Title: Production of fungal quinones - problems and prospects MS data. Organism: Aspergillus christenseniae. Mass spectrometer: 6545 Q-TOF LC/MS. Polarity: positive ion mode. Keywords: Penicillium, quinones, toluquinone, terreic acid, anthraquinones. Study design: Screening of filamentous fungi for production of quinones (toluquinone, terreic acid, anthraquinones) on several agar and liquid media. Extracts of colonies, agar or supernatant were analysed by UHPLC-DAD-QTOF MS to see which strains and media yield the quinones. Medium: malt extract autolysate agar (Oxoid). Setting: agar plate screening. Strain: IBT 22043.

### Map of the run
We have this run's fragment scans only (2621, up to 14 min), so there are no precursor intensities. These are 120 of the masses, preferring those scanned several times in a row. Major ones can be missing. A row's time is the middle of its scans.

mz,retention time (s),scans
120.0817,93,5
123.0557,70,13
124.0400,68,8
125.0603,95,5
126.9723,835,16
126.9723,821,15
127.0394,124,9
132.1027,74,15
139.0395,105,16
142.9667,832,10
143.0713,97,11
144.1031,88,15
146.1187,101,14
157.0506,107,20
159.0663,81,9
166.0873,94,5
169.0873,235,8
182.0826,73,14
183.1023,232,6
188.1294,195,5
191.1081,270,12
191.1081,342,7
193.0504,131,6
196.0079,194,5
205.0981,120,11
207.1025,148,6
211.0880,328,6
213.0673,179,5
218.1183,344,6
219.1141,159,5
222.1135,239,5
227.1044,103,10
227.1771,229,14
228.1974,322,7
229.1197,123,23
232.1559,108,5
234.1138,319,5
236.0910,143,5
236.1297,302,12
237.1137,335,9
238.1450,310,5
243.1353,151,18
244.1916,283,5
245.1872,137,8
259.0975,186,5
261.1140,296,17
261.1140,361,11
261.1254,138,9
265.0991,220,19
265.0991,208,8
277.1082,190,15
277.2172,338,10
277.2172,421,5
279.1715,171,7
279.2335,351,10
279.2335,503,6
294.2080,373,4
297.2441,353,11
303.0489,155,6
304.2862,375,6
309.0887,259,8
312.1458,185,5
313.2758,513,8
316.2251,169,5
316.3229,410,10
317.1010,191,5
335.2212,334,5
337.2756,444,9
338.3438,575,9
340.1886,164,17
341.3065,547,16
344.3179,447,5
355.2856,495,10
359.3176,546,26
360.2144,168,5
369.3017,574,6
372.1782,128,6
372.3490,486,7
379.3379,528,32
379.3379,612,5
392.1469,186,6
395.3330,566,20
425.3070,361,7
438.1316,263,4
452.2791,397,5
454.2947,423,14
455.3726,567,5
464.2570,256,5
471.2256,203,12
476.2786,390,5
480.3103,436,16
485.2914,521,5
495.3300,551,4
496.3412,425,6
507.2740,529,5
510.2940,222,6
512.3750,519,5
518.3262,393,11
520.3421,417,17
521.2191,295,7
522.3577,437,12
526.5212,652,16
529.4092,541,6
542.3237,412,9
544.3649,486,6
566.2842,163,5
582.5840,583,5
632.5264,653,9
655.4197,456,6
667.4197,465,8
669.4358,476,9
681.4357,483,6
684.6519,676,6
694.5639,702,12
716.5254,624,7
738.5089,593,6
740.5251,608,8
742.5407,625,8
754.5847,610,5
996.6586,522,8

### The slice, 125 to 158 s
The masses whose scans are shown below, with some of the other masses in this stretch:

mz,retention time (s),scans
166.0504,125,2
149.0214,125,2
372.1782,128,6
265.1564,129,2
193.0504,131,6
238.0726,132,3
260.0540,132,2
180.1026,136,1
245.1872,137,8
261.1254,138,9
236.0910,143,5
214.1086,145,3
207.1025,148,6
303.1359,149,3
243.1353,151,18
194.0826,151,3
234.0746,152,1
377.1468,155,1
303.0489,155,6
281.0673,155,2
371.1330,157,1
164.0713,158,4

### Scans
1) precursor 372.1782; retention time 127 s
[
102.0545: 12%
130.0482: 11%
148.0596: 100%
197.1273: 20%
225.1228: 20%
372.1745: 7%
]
Ion C16H26N3O7+, likely [M+H]+ of C16H25N3O7; structure open. Estimated probability 0.89. Likely class: Polypeptides.
Chance of each structure:
- CC(C)CC(NC(=O)C1CCC(=O)N1)C(=O)NC(CCC(=O)O)C(=O)O as [M+H]+ (in silico), p=0.15
- Glu-Leu-Glu, CC(C)CC(NC(=O)C(N)CCC(=O)O)C(=O)NC(CCC(=O)O)C(=O)O as [M+H-H2O]+, p=0.10
- none of these, p=0.75
Peaks:
- m/z 102.0545 C4H8NO2+
- m/z 130.0482 C5H8NO3+
- m/z 148.0596 C5H10NO4+
- m/z 197.1273 C10H17N2O2+
- m/z 225.1228 C11H17N2O3+
- m/z 372.1745 precursor

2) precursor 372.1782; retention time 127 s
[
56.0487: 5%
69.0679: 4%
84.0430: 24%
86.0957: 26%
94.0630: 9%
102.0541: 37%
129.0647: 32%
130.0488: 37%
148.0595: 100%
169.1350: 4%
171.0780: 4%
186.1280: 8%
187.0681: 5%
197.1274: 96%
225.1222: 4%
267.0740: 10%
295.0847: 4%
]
Ion C16H26N3O7+, likely [M+H]+ of C16H25N3O7; structure open. Estimated probability 0.90. Likely class: Polypeptides.
Chance of each structure:
- CC(C)CC(NC(=O)C1CCC(=O)N1)C(=O)NC(CCC(=O)O)C(=O)O as [M+H]+ (in silico), p=0.15
- Glu-Leu-Glu, CC(C)CC(NC(=O)C(N)CCC(=O)O)C(=O)NC(CCC(=O)O)C(=O)O as [M+H-H2O]+, p=0.10
- none of these, p=0.75
Peaks:
- m/z 56.0487 C3H6N+
- m/z 84.0430 C4H6NO+
- m/z 86.0957 C5H12N+
- m/z 102.0541 C4H8NO2+
- m/z 129.0647 C5H9N2O2+
- m/z 130.0488 C5H8NO3+
- m/z 148.0595 C5H10NO4+
- m/z 197.1274 C10H17N2O2+
- m/z 225.1222 C11H17N2O3+

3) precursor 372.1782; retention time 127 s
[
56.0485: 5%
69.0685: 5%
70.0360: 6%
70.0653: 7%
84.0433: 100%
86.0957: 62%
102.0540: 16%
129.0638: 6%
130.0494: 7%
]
Tentative composition C16H26N3O7+. Estimated probability 0.73.
Peaks:
- m/z 56.0485 C3H6N+
- m/z 69.0685 C5H9+
- m/z 70.0653 C4H8N+
- m/z 84.0433 C4H6NO+
- m/z 86.0957 C5H12N+
- m/z 102.0540 C4H8NO2+
- m/z 130.0494 C5H8NO3+

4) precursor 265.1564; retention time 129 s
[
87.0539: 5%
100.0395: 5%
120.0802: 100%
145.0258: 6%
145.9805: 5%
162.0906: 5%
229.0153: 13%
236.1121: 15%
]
Tentative composition C14H21N2O3+. Estimated probability 0.75.
Peaks:
- m/z 87.0539 C3H7N2O+
- m/z 100.0395 C4H6NO2+
- m/z 120.0802 C8H10N+
- m/z 162.0906 C10H12NO+

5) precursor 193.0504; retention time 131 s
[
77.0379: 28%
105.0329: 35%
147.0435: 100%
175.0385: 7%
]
Ion C10H9O4+, likely [M+H]+ of C10H8O4; structure open. Estimated probability 0.98.
Chance of each structure for C10H8O4 [M+H]+:
- 2,4-dioxo-4-phenylbutanoic acid, O=C(O)C(=O)CC(=O)c1ccccc1, p=0.12
- none of these, p=0.88
Peaks:
- m/z 77.0379 C6H5+
- m/z 105.0329 C7H5O+ loss of C3H4O3
- m/z 147.0435 C9H7O2+ loss of CH2O2
- m/z 175.0385 C10H7O3+ loss of H2O

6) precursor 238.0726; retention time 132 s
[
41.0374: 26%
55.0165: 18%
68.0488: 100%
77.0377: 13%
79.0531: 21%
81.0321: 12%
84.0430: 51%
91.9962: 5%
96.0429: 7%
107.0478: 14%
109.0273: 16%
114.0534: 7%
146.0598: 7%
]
[M+H]+ of C11H11NO5; best candidate, uncertain: O=C(CN1C(=O)CCC1C(=O)O)c1ccco1. Estimated probability 0.64. Likely class: Carboxylic acids and derivatives. This scan alone may not settle the call.
Chance of each structure for C11H11NO5 [M+H]+:
- O=C(CN1C(=O)CCC1C(=O)O)c1ccco1, p=0.64
- none of these, p=0.36
Peaks:
- m/z 41.0374 C3H5+
- m/z 55.0165 C3H3O+
- m/z 68.0488 C4H6N+
- m/z 77.0377 C6H5+
- m/z 79.0531 C6H7+
- m/z 81.0321 C5H5O+
- m/z 84.0430 C4H6NO+
- m/z 91.9962 CH2NO4+
- m/z 96.0429 C5H6NO+
- m/z 107.0478 C7H7O+
- m/z 109.0273 C6H5O2+
- m/z 114.0534 C5H8NO2+
- m/z 146.0598 C9H8NO+ loss of C2H4O4

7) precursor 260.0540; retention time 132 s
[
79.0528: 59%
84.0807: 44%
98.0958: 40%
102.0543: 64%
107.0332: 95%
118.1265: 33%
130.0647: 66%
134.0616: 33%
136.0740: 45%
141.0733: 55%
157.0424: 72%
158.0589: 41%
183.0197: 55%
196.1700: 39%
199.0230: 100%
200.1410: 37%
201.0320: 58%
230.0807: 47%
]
Comes out with scan 6, and together they fit one molecule, C11H11NO5, as [M+H]+ there and [M+Na]+ here. Without that clue: Tentative composition C6H15NO8P+. This scan alone may not settle the call. Much of the strong signal is not assigned to this ion.

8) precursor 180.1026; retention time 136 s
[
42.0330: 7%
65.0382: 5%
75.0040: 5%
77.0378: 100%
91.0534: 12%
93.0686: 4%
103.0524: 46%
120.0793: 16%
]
Ion C10H14NO2+, likely [M+H]+ of C10H13NO2; structure open. Estimated probability 0.93.
Peaks:
- m/z 42.0330 C2H4N+
- m/z 65.0382 C5H5+
- m/z 77.0378 C6H5+
- m/z 91.0534 C7H7+ loss of C3H7NO2
- m/z 93.0686 C7H9+ loss of C3H5NO2
- m/z 120.0793 C8H10N+ loss of C2H4O2

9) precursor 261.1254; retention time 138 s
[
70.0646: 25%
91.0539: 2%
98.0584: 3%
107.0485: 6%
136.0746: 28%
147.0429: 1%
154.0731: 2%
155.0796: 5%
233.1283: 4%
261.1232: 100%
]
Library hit: cyclo(tyrosyl-prolyl); C14H16N2O3; [M+H]+; O=C1C(Cc2ccc(O)cc2)N=C(O)C2CCCN12. Belongs to Carboxylic acids and derivatives.
Peaks:
- m/z 70.0646 C4H8N+ pyrrolinium (proline/pyrrolidine immonium)
- m/z 98.0584 C5H8NO+
- m/z 107.0485 C7H7O+ hydroxybenzyl
- m/z 136.0746 C8H10NO+ tyrosine immonium
- m/z 147.0429 C9H7O2+
- m/z 155.0796 C7H11N2O2+ from *C1N=C(O)C2CCCN2C1=O
- m/z 261.1232 precursor

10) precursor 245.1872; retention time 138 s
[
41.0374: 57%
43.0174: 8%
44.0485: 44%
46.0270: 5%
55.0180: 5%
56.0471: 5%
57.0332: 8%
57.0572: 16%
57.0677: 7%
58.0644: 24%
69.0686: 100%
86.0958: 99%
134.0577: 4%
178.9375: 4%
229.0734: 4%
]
Ion C12H25N2O3+, likely [M+H]+ of C12H24N2O3; structure open. Estimated probability 0.98. Likely class: Carboxylic acids and derivatives.
Peaks:
- m/z 41.0374 C3H5+
- m/z 43.0174 C2H3O+
- m/z 44.0485 C2H6N+
- m/z 55.0180 C3H3O+
- m/z 57.0332 C3H5O+
- m/z 58.0644 C3H8N+
- m/z 69.0686 C5H9+
- m/z 86.0958 C5H12N+

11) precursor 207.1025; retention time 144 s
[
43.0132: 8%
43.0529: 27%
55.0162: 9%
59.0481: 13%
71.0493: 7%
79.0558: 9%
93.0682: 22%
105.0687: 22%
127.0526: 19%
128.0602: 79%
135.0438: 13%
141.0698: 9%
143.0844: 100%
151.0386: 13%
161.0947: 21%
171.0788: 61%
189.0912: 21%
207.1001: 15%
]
Ion formula C12H15O3+; adduct and structure open. Estimated probability 1.00.
Peaks:
- m/z 43.0529 C3H7+
- m/z 59.0481 C3H7O+
- m/z 71.0493 C4H7O+
- m/z 93.0682 C7H9+
- m/z 105.0687 C8H9+
- m/z 127.0526 C10H7+
- m/z 128.0602 C10H8+•
- m/z 135.0438 C8H7O2+ loss of C4H8O
- m/z 141.0698 C11H9+
- m/z 143.0844 C11H11+ loss of CH2O2 + H2O
- m/z 151.0386 C8H7O3+ loss of C4H8
- m/z 161.0947 C11H13O+ loss of CH2O2
- m/z 171.0788 C12H11O+ loss of 2 H2O
- m/z 207.1001 precursor

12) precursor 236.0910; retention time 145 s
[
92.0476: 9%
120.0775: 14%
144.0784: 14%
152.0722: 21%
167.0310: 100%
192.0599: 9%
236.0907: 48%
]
Tentative composition C10H15NNaO4+. This scan alone may not settle the call. Estimated probability 0.72.
Peaks:
- m/z 120.0775 C6H11NNa+
- m/z 167.0310 C6H8NaO4+ loss of C4H7N

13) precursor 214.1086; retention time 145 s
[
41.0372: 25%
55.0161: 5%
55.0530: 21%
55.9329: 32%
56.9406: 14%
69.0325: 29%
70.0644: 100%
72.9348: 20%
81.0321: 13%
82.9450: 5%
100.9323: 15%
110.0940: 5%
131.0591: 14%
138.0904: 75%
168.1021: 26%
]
Ion C10H16NO4+, likely [M+H]+ of C10H15NO4; structure open. Estimated probability 0.92.
Peaks:
- m/z 55.0530 C4H7+
- m/z 69.0325 C4H5O+
- m/z 70.0644 C4H8N+
- m/z 81.0321 C5H5O+
- m/z 138.0904 C8H12NO+ loss of C2H4O3

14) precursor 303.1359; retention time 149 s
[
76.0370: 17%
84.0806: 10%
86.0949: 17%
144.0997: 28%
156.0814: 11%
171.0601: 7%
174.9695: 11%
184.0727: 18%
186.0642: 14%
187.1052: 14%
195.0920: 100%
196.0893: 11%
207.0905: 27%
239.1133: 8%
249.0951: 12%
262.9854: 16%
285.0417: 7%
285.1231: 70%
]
Low-mass fragments fit 86.0949 C5H12N+, 84.0806 C5H10N+. Formula: undetermined. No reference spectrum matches.

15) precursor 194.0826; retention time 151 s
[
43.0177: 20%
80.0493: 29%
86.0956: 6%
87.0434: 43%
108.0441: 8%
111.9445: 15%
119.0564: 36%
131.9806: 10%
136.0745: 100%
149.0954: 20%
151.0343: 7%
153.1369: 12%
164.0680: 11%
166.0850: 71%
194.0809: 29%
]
Ion formula C10H12NO3+; adduct and structure open. Estimated probability 0.99.
Chance of each structure:
- 4-[2-formyl-5-(hydroxymethyl)pyrrol-1-yl]butanoic acid, O=Cc1ccc(CO)n1CCCC(=O)O as [M+H-H2O]+, p=0.49
- CCC1C(=O)OCc2ccc(C=O)n21 as [M+H]+, p=0.09
- none of these, p=0.42
Peaks:
- m/z 43.0177 C2H3O+
- m/z 80.0493 C5H6N+
- m/z 87.0434 C4H7O2+
- m/z 108.0441 C6H6NO+ loss of C4H6O2
- m/z 136.0745 C8H10NO+ loss of C2H2O2
- m/z 166.0850 C9H12NO2+ loss of CO
- m/z 194.0809 precursor

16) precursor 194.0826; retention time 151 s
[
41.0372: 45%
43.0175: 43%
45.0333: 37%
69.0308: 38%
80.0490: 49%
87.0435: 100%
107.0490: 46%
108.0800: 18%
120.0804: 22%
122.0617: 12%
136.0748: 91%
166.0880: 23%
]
Ion C10H12NO3+, likely [M+H]+ of C10H11NO3; structure open. Estimated probability 0.86.
Peaks:
- m/z 43.0175 C2H3O+
- m/z 45.0333 C2H5O+
- m/z 80.0490 C5H6N+
- m/z 87.0435 C4H7O2+
- m/z 107.0490 C7H7O+ loss of C3H5NO2
- m/z 108.0800 C7H10N+ loss of C3H2O3
- m/z 120.0804 C8H10N+ loss of C2H2O3
- m/z 136.0748 C8H10NO+ loss of C2H2O2

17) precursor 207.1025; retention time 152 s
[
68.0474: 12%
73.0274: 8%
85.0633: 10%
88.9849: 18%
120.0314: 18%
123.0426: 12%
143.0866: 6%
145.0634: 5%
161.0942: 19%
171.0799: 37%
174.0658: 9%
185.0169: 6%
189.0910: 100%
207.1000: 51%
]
Ion formula C12H15O3+; adduct and structure open.

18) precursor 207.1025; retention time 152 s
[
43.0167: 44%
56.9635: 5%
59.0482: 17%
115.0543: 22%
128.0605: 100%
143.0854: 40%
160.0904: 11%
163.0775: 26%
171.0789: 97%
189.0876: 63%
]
Ion formula C12H15O3+; adduct and structure open. Estimated probability 0.98.
Chance of each structure for C12H14O3 [M+H]+:
- 3-(3-hydroxybutyl)-3H-2-benzofuran-1-one, CC(O)CCC1OC(=O)c2ccccc21, p=0.07
- 5-ethyl-8-hydroxy-3-methyl-3,4-dihydroisochromen-1-one, CCc1ccc(O)c2c1CC(C)OC2=O, p=0.05
- none of these, p=0.88
Peaks:
- m/z 43.0167 C2H3O+
- m/z 59.0482 C3H7O+
- m/z 115.0543 C9H7+ loss of C3H8O3
- m/z 128.0605 C10H8+•
- m/z 143.0854 C11H11+ loss of CH2O2 + H2O
- m/z 171.0789 C12H11O+ loss of 2 H2O

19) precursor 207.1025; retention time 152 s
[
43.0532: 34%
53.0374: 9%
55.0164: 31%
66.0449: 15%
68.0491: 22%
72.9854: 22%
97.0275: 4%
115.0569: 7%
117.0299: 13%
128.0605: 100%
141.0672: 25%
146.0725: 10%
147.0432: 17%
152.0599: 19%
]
Tentative composition C12H15O3+. Estimated probability 0.74.
Peaks:
- m/z 43.0532 C3H7+
- m/z 53.0374 C4H5+
- m/z 97.0275 C5H5O2+
- m/z 128.0605 C10H8+•
- m/z 146.0725 C10H10O+•
- m/z 147.0432 C9H7O2+ loss of C3H8O

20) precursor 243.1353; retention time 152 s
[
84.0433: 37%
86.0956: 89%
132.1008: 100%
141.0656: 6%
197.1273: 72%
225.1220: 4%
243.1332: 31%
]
Ion C11H19N2O4+, likely [M+H]+ of C11H18N2O4; structure open. Estimated probability 0.81. Likely class: Carboxylic acids and derivatives.
Chance of each structure for C11H18N2O4 [M+H]+:
- 3-(5-butan-2-yl-3,6-dioxopiperazin-2-yl)propanoic acid, CCC(C)C1NC(=O)C(CCC(=O)O)NC1=O, p=0.07
- PyroglutamylIsoleucine, CCC(C)C(NC(=O)C1CCC(=O)N1)C(=O)O, p=0.06
- Pyroglutamylleucine, CC(C)CC(NC(=O)C1CCC(=O)N1)C(=O)O, p=0.05
- none of these, p=0.82
Peaks:
- m/z 84.0433 C4H6NO+
- m/z 86.0956 C5H12N+
- m/z 132.1008 C6H14NO2+
- m/z 141.0656 C6H9N2O2+
- m/z 197.1273 C10H17N2O2+ loss of CH2O2
- m/z 225.1220 C11H17N2O3+ loss of H2O
- m/z 243.1332 precursor

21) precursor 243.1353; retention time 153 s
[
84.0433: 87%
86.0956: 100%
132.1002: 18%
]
Ion formula C11H19N2O4+; adduct and structure open. Estimated probability 1.00. Likely class: Carboxylic acids and derivatives.
Peaks:
- m/z 84.0433 C4H6NO+
- m/z 86.0956 C5H12N+
- m/z 132.1002 C6H14NO2+

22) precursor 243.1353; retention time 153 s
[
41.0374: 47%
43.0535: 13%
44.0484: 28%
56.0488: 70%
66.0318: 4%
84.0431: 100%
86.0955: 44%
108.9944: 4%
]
Ion C11H19N2O4+, likely [M+H]+ of C11H18N2O4; structure open. Estimated probability 0.72. Likely class: Carboxylic acids and derivatives.
Chance of each structure:
- Pyroglutamylleucine, CC(C)CC(NC(=O)C1CCC(=O)N1)C(=O)O as [M+H]+, p=0.16
- CC(C)CC1NC(=O)C(CCC(=O)O)NC1=O as [M+H]+, p=0.04
- Glu-Leu, CC(C)CC(NC(=O)C(N)CCC(=O)O)C(=O)O as [M+H-H2O]+, p=0.03
- none of these, p=0.77
Peaks:
- m/z 41.0374 C3H5+
- m/z 43.0535 C3H7+
- m/z 44.0484 C2H6N+
- m/z 56.0488 C3H6N+
- m/z 84.0431 C4H6NO+
- m/z 86.0955 C5H12N+

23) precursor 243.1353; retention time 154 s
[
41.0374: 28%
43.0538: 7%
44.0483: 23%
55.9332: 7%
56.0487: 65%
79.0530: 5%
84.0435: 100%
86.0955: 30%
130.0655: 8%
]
Ion C11H19N2O4+, likely [M+H]+ of C11H18N2O4; structure open. Estimated probability 0.72. Likely class: Carboxylic acids and derivatives.
Chance of each structure:
- Pyroglutamylleucine, CC(C)CC(NC(=O)C1CCC(=O)N1)C(=O)O as [M+H]+, p=0.16
- CC(C)CC1NC(=O)C(CCC(=O)O)NC1=O as [M+H]+, p=0.04
- Glu-Leu, CC(C)CC(NC(=O)C(N)CCC(=O)O)C(=O)O as [M+H-H2O]+, p=0.03
- none of these, p=0.77
Peaks:
- m/z 41.0374 C3H5+
- m/z 43.0538 C3H7+
- m/z 44.0483 C2H6N+
- m/z 56.0487 C3H6N+
- m/z 79.0530 C6H7+
- m/z 84.0435 C4H6NO+
- m/z 86.0955 C5H12N+

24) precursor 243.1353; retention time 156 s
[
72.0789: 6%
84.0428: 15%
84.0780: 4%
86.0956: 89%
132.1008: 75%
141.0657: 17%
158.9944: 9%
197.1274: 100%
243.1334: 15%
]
Ion C11H19N2O4+, likely [M+H]+ of C11H18N2O4; structure open. Estimated probability 0.80. Likely class: Carboxylic acids and derivatives.
Chance of each structure for C11H18N2O4 [M+H]+:
- 3-(5-butan-2-yl-3,6-dioxopiperazin-2-yl)propanoic acid, CCC(C)C1NC(=O)C(CCC(=O)O)NC1=O, p=0.07
- PyroglutamylIsoleucine, CCC(C)C(NC(=O)C1CCC(=O)N1)C(=O)O, p=0.06
- Pyroglutamylleucine, CC(C)CC(NC(=O)C1CCC(=O)N1)C(=O)O, p=0.05
- none of these, p=0.82
Peaks:
- m/z 84.0428 C4H6NO+
- m/z 86.0956 C5H12N+
- m/z 132.1008 C6H14NO2+
- m/z 141.0657 C6H9N2O2+
- m/z 197.1274 C10H17N2O2+ loss of CH2O2
- m/z 243.1334 precursor

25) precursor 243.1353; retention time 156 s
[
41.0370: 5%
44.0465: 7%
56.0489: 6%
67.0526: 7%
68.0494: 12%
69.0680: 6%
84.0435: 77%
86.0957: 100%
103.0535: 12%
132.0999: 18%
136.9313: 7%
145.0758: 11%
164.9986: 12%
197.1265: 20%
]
Ion formula C11H19N2O4+; adduct and structure open. Estimated probability 1.00. Likely class: Carboxylic acids and derivatives.
Peaks:
- m/z 56.0489 C3H6N+
- m/z 68.0494 C4H6N+
- m/z 84.0435 C4H6NO+
- m/z 86.0957 C5H12N+
- m/z 103.0535 C8H7+
- m/z 145.0758 C9H9N2+
- m/z 197.1265 C10H17N2O2+ loss of CH2O2

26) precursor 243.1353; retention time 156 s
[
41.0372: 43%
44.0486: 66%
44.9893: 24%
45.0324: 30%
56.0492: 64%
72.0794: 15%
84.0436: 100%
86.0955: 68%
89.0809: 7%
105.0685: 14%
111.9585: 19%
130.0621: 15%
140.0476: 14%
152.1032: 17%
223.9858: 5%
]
Tentative composition C11H19N2O4+. Estimated probability 0.81. Likely class: Carboxylic acids and derivatives.
Chance of each structure:
- Pyroglutamylleucine, CC(C)CC(NC(=O)C1CCC(=O)N1)C(=O)O as [M+H]+, p=0.15
- CC(C)CC1NC(=O)C(CCC(=O)O)NC1=O as [M+H]+, p=0.04
- Glu-Leu, CC(C)CC(NC(=O)C(N)CCC(=O)O)C(=O)O as [M+H-H2O]+, p=0.03
- none of these, p=0.78
Peaks:
- m/z 44.0486 C2H6N+
- m/z 45.0324 C2H5O+
- m/z 56.0492 C3H6N+
- m/z 72.0794 C4H10N+
- m/z 84.0436 C4H6NO+
- m/z 86.0955 C5H12N+
- m/z 105.0685 C8H9+
- m/z 140.0476 C10H6N+

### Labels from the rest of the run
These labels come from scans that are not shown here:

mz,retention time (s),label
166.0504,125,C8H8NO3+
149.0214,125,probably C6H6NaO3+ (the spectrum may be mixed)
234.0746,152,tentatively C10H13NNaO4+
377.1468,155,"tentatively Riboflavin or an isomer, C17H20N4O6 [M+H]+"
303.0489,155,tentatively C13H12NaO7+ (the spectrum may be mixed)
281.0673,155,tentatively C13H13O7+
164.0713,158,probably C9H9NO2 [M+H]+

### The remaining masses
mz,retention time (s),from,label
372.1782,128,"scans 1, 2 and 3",probably C16H25N3O7 [M+H]+
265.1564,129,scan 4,tentatively C14H21N2O3+
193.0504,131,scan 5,probably C10H8O4 [M+H]+
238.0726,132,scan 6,"tentatively O=C(CN1C(=O)CCC1C(=O)O)c1ccco1, C11H11NO5 [M+H]+"
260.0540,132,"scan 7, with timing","tentatively C6H15NO8P+ (the spectrum may be mixed), though it may just be [M+Na]+ of the molecule that gives 238.0726 (tentatively O=C(CN1C(=O)CCC1C(=O)O)c1ccco1)"
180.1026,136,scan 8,probably C10H13NO2 [M+H]+
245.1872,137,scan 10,probably C12H24N2O3 [M+H]+
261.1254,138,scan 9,"putatively cyclo(tyrosyl-prolyl), C14H16N2O3 [M+H]+"
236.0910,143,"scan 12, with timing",probably [M+Na]+ of the molecule that gives 214.1086 (C10H15NO4)
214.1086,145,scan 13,probably C10H15NO4 [M+H]+
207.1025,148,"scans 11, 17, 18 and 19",C12H15O3+
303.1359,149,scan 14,unknown
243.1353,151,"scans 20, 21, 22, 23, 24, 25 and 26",probably C11H18N2O4 [M+H]+
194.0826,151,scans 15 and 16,probably C10H11NO3 [M+H]+
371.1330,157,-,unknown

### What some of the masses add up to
- At 145 s, 2 masses probably come from one molecule, C10H15NO4: 214.1086 [M+H]+ and 236.0910 [M+Na]+.